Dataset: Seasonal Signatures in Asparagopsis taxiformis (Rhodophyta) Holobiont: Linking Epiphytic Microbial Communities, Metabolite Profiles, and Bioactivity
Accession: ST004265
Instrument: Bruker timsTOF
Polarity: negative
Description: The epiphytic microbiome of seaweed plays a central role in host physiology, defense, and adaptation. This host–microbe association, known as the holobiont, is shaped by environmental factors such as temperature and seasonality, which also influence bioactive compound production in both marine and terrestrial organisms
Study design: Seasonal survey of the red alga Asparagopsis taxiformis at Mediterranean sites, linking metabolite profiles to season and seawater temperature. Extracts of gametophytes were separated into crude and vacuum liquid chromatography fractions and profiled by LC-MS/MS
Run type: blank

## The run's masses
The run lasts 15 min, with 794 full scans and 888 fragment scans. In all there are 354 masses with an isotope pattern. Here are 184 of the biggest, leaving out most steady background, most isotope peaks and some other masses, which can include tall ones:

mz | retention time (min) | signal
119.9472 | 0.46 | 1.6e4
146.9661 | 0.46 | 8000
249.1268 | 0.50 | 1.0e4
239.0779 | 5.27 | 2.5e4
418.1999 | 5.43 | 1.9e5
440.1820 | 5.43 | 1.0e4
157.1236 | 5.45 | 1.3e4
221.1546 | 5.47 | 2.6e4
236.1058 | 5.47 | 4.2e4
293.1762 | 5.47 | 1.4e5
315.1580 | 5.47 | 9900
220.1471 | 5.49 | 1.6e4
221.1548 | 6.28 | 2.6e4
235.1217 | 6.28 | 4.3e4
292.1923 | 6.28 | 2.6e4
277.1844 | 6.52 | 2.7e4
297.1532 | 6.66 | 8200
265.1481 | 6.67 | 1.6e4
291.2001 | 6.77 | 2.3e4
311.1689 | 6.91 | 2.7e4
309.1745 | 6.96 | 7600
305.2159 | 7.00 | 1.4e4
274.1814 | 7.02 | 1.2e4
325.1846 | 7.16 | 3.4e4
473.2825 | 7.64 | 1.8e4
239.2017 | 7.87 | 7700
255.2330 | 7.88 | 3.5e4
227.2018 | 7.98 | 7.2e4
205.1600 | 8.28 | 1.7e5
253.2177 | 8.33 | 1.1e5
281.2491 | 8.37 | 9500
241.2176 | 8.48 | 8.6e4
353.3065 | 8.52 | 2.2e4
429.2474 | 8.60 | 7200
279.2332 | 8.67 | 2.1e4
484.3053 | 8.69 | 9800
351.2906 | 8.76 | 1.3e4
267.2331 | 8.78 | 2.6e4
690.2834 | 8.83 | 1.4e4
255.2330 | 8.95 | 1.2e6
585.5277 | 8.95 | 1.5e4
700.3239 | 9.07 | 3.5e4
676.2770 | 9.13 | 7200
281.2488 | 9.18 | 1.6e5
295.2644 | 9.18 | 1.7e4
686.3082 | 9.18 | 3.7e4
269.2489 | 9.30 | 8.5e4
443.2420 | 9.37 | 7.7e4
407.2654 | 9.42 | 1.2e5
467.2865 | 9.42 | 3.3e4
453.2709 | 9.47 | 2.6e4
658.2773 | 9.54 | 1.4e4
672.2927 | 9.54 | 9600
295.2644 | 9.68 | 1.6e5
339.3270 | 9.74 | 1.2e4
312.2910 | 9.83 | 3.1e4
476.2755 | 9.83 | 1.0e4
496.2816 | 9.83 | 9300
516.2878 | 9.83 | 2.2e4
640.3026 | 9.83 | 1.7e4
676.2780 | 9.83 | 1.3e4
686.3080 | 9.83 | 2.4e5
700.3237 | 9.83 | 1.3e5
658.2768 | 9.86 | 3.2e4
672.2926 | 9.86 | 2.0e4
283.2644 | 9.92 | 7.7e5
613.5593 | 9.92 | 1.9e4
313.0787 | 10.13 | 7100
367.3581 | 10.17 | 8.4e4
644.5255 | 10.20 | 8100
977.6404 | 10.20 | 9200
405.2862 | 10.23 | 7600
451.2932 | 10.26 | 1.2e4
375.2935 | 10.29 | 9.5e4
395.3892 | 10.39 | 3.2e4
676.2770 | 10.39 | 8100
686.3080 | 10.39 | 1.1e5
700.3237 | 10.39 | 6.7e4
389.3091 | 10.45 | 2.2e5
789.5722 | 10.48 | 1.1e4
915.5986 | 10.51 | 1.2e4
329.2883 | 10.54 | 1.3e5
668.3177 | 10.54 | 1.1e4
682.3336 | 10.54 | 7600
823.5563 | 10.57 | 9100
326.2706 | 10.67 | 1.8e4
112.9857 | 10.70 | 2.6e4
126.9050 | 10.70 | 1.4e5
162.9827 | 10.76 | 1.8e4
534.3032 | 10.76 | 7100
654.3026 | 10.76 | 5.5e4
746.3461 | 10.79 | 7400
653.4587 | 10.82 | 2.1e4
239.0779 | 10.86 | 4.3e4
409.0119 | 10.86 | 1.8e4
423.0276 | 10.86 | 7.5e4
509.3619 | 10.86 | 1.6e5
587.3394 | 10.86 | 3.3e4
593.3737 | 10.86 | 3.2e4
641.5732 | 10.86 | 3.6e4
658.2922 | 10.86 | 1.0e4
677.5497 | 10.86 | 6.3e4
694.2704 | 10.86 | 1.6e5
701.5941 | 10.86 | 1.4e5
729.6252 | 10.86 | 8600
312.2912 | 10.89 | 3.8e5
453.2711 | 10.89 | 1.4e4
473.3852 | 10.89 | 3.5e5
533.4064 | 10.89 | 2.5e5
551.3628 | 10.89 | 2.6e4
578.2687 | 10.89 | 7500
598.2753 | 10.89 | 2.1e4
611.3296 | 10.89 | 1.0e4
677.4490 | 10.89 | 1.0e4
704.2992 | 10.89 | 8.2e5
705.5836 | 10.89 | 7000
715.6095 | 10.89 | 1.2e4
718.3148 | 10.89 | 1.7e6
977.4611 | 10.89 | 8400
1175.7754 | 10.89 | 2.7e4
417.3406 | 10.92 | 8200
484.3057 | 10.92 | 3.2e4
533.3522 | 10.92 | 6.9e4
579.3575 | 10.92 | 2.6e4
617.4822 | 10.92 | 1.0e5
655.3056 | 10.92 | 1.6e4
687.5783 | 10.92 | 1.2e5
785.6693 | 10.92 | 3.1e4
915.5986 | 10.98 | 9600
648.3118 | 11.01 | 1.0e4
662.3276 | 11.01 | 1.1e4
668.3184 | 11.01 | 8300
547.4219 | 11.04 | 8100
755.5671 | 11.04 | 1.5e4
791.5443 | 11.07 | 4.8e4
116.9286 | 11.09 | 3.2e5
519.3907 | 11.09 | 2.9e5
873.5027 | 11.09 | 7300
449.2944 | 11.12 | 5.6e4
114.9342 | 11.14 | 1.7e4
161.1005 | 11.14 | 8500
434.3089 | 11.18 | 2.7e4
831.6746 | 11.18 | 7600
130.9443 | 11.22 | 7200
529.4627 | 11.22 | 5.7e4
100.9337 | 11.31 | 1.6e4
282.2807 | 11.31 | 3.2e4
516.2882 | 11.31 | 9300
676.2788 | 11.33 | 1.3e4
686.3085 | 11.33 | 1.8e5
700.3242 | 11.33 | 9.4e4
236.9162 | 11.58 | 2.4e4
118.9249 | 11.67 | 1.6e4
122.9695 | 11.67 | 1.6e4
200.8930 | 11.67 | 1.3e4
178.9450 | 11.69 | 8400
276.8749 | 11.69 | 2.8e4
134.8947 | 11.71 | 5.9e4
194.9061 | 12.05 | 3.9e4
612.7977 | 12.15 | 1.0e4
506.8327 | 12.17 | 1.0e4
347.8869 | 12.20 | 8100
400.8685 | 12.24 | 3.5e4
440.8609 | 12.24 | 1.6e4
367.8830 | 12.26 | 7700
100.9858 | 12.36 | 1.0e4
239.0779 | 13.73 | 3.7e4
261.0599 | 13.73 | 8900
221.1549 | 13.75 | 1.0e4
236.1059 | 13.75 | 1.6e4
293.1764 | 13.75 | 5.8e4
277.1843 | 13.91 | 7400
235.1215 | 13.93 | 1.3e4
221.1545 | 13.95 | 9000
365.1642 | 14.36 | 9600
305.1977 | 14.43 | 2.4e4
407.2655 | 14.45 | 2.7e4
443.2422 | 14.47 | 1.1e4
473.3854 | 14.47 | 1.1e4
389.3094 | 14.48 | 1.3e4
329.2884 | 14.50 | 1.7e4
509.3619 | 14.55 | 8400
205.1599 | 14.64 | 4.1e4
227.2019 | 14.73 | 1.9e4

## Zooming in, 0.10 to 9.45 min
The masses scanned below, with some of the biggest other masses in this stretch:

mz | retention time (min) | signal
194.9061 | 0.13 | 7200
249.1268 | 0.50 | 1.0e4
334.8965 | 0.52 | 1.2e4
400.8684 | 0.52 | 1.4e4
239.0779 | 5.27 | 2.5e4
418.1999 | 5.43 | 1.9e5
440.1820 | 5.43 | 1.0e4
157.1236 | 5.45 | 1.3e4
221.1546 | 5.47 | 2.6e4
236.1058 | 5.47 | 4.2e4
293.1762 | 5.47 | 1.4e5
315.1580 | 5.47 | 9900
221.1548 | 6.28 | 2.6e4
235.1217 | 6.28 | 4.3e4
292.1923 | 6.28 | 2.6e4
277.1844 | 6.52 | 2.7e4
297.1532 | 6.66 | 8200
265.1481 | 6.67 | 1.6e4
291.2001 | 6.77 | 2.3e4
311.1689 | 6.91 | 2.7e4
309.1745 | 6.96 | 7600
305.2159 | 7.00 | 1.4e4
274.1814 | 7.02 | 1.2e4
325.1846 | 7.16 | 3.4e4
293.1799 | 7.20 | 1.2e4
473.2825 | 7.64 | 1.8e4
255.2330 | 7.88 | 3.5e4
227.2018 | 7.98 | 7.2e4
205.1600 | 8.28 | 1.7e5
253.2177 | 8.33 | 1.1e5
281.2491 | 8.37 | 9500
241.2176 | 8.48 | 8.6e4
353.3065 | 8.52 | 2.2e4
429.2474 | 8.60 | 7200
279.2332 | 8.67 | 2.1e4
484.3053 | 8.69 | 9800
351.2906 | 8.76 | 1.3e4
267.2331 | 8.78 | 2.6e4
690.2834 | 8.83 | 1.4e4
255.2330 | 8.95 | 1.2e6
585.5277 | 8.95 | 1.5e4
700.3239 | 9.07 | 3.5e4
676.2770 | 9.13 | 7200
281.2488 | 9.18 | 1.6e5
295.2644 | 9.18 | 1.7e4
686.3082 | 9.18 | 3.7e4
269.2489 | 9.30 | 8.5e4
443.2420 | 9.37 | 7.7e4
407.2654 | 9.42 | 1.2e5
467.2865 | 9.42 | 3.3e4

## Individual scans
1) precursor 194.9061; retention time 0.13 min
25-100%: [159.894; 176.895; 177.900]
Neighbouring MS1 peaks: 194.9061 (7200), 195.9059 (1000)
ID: Reads as inorganic or metal-containing ion.

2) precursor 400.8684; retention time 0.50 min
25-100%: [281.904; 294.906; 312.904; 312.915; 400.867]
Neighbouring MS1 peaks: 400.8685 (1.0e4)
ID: Reads as inorganic or metal-containing ion.

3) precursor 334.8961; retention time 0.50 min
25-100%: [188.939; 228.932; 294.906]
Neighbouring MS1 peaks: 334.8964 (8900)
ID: Reads as inorganic or metal-containing ion.

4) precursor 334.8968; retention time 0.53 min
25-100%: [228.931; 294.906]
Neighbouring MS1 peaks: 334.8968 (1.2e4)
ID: Reads as inorganic or metal-containing ion. This scan alone may not settle the call.

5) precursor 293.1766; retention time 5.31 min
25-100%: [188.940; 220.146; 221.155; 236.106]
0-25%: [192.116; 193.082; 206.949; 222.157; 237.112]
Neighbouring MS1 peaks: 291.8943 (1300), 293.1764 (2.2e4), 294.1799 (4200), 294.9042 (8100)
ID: [M-H]- of C17H26O4; a weak lead is CC(C)(C)C1=CC(O)(CCC(=O)O)C=C(C(C)(C)C)C1=O or something close to it.
Peak formulas, by exact mass: 192.116 C12H16O2-•; 220.146 C14H20O2-•; 221.155 C14H21O2- (C3H4O2 lost); 236.106 C13H16O4-•
Possible structures for C17H26O4 [M-H]- (probability): CC(C)(C)C1=CC(O)(CCC(=O)O)C=C(C(C)(C)C)C1=O: 0.43; 2-(3,5-ditert-butyl-4-hydroxyphenoxy)propanoic acid, CC(Oc1cc(C(C)(C)C)c(O)c(C(C)(C)C)c1)C(=O)O: 0.10; none of these: 0.47

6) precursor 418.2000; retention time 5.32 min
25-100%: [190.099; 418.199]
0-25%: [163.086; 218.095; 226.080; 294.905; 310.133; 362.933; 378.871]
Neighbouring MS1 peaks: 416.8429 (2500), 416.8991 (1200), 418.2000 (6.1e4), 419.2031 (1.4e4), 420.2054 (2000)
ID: Best ion formula, uncertain: C22H24N7O2-. This scan alone may not settle the call.
Peak formulas, by exact mass: 163.086 C7H9N5-•; 190.099 C10H12N3O-; 418.199 precursor

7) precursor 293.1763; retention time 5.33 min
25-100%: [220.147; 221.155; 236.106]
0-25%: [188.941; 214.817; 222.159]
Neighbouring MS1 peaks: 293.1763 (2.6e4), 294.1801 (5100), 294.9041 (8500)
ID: [M-H]- of C17H26O4; a weak lead is CC(C)(C)C1=CC(O)(CCC(=O)O)C=C(C(C)(C)C)C1=O or something close to it.
Peak formulas, by exact mass: 220.147 C14H20O2-•; 221.155 C14H21O2- (C3H4O2 lost); 236.106 C13H16O4-•
Possible structures for C17H26O4 [M-H]- (probability): CC(C)(C)C1=CC(O)(CCC(=O)O)C=C(C(C)(C)C)C1=O: 0.43; 2-(3,5-ditert-butyl-4-hydroxyphenoxy)propanoic acid, CC(Oc1cc(C(C)(C)C)c(O)c(C(C)(C)C)c1)C(=O)O: 0.10; none of these: 0.47

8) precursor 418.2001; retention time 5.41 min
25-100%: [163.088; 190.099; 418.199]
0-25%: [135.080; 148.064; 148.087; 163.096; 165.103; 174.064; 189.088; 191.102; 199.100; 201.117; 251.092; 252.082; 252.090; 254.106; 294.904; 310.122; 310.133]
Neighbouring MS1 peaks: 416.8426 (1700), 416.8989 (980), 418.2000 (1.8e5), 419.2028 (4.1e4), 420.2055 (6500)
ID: Likely formula C22H25N7O2 ([M-H]-, ion C22H24N7O2-).
Peak formulas, by exact mass: 163.088 C9H11N2O-; 165.103 C9H13N2O-; 190.099 C10H12N3O-; 199.100 C13H13NO-•; 201.117 C13H15NO-•; 251.092 C12H9N7-•; 252.090 C13H10N5O-; 254.106 C15H14N2O2-•; 418.199 precursor

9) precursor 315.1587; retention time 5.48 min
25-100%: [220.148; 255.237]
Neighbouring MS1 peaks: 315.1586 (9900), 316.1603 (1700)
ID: Appears at about the same time as scan 5, and together they fit one molecule, C17H26O4, as [M-H]- there and [M+Na-2H]- here. That would make the ion C17H24NaO4-.

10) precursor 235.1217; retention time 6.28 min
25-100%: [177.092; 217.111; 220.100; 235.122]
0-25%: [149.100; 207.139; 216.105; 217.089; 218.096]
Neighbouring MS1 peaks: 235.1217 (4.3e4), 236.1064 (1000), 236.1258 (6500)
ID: Mass differences fit NH3 to 218.096, H2O to 217.111.

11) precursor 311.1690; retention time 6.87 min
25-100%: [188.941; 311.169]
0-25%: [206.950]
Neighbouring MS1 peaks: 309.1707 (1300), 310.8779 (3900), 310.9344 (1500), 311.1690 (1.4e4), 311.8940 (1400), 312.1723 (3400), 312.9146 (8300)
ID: The ion is C17H27O3S-. This scan alone may not settle the call.

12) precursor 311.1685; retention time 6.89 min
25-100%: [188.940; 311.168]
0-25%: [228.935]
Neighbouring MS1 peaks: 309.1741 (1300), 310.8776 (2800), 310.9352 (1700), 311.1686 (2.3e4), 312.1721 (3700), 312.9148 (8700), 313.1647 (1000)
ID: The ion is C17H27O3S-. This scan alone may not settle the call.

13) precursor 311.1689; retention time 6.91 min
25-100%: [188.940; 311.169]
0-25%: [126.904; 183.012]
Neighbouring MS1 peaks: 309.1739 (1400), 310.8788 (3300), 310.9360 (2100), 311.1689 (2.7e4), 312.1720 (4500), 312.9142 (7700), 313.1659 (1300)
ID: Likely formula C17H28O3S ([M-H]-, ion C17H27O3S-).

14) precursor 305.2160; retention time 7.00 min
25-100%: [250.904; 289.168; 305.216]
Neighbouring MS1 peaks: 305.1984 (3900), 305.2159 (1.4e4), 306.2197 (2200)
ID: Best ion formula, uncertain: C16H33O3S-. This ion alone may not settle the call.

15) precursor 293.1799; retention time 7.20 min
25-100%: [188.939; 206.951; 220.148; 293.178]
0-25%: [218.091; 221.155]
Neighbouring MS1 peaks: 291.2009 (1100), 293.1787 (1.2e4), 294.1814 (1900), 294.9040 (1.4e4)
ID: The ion is C14H29O4S-. This scan alone may not settle the call.

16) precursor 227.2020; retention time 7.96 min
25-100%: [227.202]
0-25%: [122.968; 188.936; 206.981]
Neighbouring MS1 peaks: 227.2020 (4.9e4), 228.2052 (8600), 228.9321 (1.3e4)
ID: The ion is C14H27O2-.

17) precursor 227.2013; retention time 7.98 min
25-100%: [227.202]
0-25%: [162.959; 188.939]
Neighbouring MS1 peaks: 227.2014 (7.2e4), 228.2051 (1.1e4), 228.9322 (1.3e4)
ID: Best ion formula, uncertain: C14H27O2-.

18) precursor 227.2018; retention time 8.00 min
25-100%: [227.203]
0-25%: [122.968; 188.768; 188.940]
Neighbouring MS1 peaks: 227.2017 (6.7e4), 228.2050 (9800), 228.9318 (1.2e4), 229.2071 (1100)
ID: Best ion formula, uncertain: C14H27O2-.

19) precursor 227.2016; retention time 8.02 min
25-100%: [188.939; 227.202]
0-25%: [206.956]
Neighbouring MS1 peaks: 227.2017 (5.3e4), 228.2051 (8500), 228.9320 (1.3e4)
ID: Best ion formula, uncertain: C14H27O2-.

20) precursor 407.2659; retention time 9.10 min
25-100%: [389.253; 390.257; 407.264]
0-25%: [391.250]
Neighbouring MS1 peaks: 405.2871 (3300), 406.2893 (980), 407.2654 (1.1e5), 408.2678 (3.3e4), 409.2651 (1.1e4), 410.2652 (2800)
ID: The ion is C20H39O8-. This scan alone may not settle the call.
Peak formulas, by exact mass: 389.253 C20H37O7- (H2O lost); 407.264 precursor

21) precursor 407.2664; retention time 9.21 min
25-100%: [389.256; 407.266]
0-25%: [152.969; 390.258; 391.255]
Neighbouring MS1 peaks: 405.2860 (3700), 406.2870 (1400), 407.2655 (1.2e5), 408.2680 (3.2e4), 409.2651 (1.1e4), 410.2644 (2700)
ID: The ion is C20H39O8-. This scan alone may not settle the call.
Peak formulas, by exact mass: 389.256 C20H37O7- (H2O lost); 407.266 precursor

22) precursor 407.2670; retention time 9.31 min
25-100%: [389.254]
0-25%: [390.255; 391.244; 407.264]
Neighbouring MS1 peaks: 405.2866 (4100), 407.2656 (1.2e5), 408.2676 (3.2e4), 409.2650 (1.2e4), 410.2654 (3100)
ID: Best ion formula, uncertain: C20H39O8-. This scan alone may not settle the call.
Peak formulas, by exact mass: 389.254 C20H37O7- (H2O lost); 407.264 precursor

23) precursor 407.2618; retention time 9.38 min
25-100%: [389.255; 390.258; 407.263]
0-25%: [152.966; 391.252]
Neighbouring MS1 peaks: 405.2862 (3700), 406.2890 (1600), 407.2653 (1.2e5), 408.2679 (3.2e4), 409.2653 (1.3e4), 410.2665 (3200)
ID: Best ion formula, uncertain: C24H39O3S-. This scan alone may not settle the call.

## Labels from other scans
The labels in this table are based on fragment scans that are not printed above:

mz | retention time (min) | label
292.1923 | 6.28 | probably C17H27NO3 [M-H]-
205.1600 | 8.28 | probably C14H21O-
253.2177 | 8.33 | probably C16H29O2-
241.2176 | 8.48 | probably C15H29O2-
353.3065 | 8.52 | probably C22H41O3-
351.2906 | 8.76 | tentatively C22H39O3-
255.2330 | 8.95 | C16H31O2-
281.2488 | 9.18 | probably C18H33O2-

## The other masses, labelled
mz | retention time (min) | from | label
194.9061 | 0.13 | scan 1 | probably an inorganic or metal-containing ion
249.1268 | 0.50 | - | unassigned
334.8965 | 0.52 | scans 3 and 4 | probably an inorganic or metal-containing ion
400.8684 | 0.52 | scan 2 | probably an inorganic or metal-containing ion
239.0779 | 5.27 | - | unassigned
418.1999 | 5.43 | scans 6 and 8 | probably C22H25N7O2 [M-H]-
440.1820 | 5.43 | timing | probably [M+Na-2H]- of the molecule that gives 418.1999 (C22H25N7O2)
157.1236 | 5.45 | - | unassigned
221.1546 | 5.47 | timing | probably an in-source fragment of the molecule that gives 293.1762 (tentatively CC(C)(C)C1=CC(O)(CCC(=O)O)C=C(C(C)(C)C)C1=O or an isomer), usually a lab contaminant
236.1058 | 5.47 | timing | probably an in-source fragment of the molecule that gives 293.1762 (tentatively CC(C)(C)C1=CC(O)(CCC(=O)O)C=C(C(C)(C)C)C1=O or an isomer), usually a lab contaminant
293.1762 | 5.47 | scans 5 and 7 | tentatively CC(C)(C)C1=CC(O)(CCC(=O)O)C=C(C(C)(C)C)C1=O or an isomer, C17H26O4 [M-H]-, usually a lab contaminant
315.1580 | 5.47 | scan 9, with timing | probably [M+Na-2H]- of the molecule that gives 293.1762 (tentatively CC(C)(C)C1=CC(O)(CCC(=O)O)C=C(C(C)(C)C)C1=O or an isomer), usually a lab contaminant
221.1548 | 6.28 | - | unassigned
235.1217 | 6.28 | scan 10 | unassigned
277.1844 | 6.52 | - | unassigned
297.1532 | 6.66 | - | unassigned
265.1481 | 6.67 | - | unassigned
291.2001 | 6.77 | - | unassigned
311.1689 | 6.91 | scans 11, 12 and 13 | probably C17H28O3S [M-H]-
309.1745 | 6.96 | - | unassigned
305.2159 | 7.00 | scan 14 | tentatively C16H33O3S-
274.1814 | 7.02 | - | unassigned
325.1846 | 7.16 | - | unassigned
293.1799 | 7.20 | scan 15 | probably C14H29O4S-
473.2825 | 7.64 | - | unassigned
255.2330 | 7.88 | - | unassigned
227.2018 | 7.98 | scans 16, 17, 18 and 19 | probably C14H27O2-
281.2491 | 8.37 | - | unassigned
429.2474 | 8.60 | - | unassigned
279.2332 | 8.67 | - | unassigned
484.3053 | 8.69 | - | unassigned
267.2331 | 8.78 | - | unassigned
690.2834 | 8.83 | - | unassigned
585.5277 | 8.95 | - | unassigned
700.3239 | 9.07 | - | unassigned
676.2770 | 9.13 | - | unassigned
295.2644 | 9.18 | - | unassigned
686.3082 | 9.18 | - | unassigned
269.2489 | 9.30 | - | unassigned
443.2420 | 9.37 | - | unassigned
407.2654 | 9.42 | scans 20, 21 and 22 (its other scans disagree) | probably C20H39O8-
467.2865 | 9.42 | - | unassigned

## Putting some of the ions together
- At 5.43 min, 2 masses probably come from one molecule, C22H25N7O2: 418.1999 [M-H]- and 440.1820 [M+Na-2H]-.
- At 5.47 min, 4 masses probably come from one molecule, tentatively CC(C)(C)C1=CC(O)(CCC(=O)O)C=C(C(C)(C)C)C1=O or an isomer (C17H26O4), usually a lab contaminant: 293.1762 [M-H]-, 315.1580 [M+Na-2H]-, 221.1546 fragment and 236.1058 fragment.